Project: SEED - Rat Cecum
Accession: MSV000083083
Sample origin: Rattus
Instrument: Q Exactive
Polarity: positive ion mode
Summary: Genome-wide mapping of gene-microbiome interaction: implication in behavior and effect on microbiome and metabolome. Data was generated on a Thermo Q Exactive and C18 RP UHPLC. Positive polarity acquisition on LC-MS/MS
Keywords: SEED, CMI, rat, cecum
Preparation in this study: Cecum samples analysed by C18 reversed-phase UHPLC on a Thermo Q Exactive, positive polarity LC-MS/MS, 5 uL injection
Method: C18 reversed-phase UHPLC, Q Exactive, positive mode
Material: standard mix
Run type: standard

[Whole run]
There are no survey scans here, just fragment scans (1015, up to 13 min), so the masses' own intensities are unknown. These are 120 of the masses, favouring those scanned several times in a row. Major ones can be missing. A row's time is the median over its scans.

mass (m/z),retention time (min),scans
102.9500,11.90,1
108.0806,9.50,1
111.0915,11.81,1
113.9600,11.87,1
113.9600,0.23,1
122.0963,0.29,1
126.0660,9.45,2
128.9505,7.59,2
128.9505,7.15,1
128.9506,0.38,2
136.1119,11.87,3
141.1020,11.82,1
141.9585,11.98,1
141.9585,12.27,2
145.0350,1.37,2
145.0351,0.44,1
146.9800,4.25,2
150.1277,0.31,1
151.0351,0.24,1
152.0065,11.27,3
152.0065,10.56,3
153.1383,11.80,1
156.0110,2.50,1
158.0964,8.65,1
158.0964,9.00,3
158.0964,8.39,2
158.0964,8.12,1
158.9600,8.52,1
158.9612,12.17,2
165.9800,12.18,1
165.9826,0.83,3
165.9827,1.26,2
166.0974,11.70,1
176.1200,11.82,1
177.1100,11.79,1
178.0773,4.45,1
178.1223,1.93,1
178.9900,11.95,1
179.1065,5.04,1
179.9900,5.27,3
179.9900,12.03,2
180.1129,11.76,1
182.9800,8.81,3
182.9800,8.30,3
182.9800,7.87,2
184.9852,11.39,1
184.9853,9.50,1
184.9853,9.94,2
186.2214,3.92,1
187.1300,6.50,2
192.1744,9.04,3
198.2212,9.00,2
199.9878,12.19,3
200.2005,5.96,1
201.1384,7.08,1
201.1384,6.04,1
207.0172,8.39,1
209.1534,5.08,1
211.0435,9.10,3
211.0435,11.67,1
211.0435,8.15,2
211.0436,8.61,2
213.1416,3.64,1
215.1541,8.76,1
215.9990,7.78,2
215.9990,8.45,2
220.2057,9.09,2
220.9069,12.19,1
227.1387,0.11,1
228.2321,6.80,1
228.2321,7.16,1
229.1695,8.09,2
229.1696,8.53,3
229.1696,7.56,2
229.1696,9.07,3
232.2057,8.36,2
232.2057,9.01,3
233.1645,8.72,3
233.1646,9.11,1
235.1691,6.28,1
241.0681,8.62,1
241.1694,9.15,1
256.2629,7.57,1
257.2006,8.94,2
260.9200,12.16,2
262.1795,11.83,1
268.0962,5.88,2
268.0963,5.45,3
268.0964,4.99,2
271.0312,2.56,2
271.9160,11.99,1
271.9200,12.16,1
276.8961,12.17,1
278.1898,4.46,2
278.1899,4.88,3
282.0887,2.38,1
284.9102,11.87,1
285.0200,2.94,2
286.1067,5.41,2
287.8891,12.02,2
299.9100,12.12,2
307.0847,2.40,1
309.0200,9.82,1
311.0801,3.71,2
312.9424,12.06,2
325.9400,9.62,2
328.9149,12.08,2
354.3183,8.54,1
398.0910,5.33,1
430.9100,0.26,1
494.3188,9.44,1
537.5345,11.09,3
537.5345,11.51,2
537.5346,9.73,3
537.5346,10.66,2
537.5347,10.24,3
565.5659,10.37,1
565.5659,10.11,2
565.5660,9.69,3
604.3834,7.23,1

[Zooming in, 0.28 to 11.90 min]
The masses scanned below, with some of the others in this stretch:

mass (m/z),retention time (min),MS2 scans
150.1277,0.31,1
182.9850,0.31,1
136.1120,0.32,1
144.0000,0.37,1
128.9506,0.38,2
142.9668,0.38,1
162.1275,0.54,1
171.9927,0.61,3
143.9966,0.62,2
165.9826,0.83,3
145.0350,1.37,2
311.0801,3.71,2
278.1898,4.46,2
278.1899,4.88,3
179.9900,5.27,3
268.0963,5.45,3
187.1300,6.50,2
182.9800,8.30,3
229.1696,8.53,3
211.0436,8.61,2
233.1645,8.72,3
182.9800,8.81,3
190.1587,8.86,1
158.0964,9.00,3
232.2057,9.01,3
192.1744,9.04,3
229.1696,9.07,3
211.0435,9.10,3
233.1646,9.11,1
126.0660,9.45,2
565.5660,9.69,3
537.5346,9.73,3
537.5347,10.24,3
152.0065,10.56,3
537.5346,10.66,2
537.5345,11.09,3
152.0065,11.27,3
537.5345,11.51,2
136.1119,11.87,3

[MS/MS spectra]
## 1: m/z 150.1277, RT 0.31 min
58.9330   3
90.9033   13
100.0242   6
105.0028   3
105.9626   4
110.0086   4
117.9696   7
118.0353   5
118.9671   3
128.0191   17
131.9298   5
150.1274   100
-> Best ion formula, uncertain: C10H16N+.

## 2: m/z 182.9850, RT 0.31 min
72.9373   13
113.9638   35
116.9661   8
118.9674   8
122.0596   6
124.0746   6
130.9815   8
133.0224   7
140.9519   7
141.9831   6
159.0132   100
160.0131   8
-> Likely inorganic or metal-containing ion.

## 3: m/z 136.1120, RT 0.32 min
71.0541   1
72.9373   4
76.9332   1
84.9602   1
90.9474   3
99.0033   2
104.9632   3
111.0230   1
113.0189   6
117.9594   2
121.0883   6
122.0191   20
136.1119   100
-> Composition C9H14N+; not identified further.

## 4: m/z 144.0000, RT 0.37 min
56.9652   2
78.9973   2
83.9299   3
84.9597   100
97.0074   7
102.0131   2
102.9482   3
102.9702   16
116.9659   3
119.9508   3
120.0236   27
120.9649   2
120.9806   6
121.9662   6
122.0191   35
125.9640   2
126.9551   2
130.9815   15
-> Likely inorganic or metal-containing ion.

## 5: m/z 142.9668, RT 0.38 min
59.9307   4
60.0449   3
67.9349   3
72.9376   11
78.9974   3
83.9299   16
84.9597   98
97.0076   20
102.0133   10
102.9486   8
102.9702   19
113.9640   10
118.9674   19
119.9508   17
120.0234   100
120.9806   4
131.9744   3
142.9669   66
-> Likely inorganic or metal-containing ion.

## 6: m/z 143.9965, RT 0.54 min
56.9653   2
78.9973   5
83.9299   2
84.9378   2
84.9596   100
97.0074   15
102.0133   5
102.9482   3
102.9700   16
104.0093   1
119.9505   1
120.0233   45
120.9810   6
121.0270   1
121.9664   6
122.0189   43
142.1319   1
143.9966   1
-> Likely inorganic or metal-containing ion. A better scan would help confirm this.

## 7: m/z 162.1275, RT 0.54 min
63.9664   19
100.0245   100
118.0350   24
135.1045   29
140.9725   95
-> Best ion formula, uncertain: C11H16N+. Some main peaks are unassigned, so the spectrum may be mixed.

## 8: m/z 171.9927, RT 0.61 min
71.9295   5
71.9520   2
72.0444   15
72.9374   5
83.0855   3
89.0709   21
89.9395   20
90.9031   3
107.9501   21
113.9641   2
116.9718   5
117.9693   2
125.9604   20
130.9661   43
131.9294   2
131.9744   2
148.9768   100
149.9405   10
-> Likely inorganic or metal-containing ion.

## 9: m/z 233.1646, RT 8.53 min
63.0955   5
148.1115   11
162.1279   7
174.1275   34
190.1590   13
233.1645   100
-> Composition C14H21N2O+; not identified further.
Fragment ions: 233.1645 = C14H21N2O+ precursor | 190.1590 = C13H20N+ (HNCO lost) | 174.1275 = C12H16N+ (C2H5NO lost) | 162.1279 = C11H16N+ (C3H5NO lost) | 148.1115 = C10H14N+ (C4H7NO lost)

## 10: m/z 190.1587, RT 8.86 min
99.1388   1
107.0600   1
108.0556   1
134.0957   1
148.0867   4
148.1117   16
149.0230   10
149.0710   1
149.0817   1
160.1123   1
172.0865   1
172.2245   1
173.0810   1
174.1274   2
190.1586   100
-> Composition C13H20N+; not identified further.
Fragment ions: 190.1586 = C13H20N+ precursor | 174.1274 = C12H16N+ (CH4 lost) | 160.1123 = C11H14N+ (C2H6 lost) | 148.1117 = C10H14N+ (C3H6 lost) | 134.0957 = C9H12N+ (C4H8 lost)

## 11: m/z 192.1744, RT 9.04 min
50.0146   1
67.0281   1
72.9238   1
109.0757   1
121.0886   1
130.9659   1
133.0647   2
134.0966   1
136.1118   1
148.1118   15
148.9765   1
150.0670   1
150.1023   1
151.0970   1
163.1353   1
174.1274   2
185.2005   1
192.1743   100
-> Composition C13H22N+; not identified further.
Fragment ions: 192.1743 = C13H22N+ precursor | 148.1118 = C10H14N+ (C3H8 lost) | 136.1118 = C9H14N+ (C4H8 lost) | 134.0966 = C9H12N+ (C4H10 lost)

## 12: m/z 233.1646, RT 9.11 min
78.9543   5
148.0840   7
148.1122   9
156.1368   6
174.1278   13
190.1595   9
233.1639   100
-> Composition C14H21N2O+; not identified further.
Fragment ions: 233.1639 = C14H21N2O+ precursor | 190.1595 = C13H20N+ (HNCO lost) | 174.1278 = C12H16N+ (C2H5NO lost) | 148.1122 = C10H14N+ (C4H7NO lost)

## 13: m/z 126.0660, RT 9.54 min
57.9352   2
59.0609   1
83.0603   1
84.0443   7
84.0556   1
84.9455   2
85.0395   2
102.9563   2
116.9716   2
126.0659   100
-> Composition C5H8N3O+; not identified further.
Fragment ions: 126.0659 = C5H8N3O+ precursor | 85.0395 = C3H5N2O+ (C2H3N lost) | 84.0556 = C3H6N3+ (C2H2O lost) | 84.0443 = C4H6NO+ (CH2N2 lost) | 83.0603 = C4H7N2+ (HNCO lost) | 59.0609 = C2H7N2+ (C3HNO lost)

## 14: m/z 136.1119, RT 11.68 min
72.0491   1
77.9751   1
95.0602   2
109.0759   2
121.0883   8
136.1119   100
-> Composition C9H14N+; not identified further.
Fragment ions: 136.1119 = C9H14N+ precursor | 121.0883 = C8H11N+•

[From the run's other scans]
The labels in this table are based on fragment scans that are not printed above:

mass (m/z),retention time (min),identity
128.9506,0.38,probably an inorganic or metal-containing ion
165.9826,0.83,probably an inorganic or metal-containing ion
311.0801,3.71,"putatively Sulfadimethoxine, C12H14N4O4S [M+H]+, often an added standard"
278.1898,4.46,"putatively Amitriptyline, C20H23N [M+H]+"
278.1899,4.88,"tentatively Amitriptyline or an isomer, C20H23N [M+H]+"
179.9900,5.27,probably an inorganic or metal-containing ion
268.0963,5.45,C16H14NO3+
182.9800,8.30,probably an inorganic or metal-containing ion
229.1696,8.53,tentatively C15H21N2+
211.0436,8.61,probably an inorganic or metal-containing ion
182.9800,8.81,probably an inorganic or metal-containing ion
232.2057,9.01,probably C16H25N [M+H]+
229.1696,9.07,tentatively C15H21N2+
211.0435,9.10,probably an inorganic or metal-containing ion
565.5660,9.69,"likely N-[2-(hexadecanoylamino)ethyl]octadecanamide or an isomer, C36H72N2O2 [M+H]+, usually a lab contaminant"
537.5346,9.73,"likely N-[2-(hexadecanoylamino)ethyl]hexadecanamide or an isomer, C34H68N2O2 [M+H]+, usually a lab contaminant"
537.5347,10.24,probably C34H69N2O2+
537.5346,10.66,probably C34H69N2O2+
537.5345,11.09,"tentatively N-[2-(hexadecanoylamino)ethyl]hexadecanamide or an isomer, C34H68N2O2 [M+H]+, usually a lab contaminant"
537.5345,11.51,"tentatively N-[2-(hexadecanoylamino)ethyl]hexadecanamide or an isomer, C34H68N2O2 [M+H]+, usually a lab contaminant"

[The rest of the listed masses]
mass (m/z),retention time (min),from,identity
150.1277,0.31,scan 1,tentatively C10H16N+
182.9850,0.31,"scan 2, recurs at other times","probably an inorganic or metal-containing ion (perhaps background, or a peak's tail)"
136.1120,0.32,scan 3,probably C9H14N+
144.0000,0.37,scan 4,probably an inorganic or metal-containing ion
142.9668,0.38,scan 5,probably an inorganic or metal-containing ion
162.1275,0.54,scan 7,tentatively C11H16N+ (the spectrum may be mixed)
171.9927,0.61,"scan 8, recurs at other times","probably an inorganic or metal-containing ion (perhaps background, or a peak's tail)"
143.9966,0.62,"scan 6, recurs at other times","probably an inorganic or metal-containing ion (perhaps background, or a peak's tail)"
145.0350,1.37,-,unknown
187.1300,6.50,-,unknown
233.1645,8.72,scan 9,C14H21N2O+
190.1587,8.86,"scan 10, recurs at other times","C13H20N+ (perhaps background, or a peak's tail)"
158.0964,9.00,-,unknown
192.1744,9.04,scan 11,C13H22N+
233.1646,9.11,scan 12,C14H21N2O+
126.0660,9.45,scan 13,C5H8N3O+
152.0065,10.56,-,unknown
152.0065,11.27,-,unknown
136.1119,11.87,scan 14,C9H14N+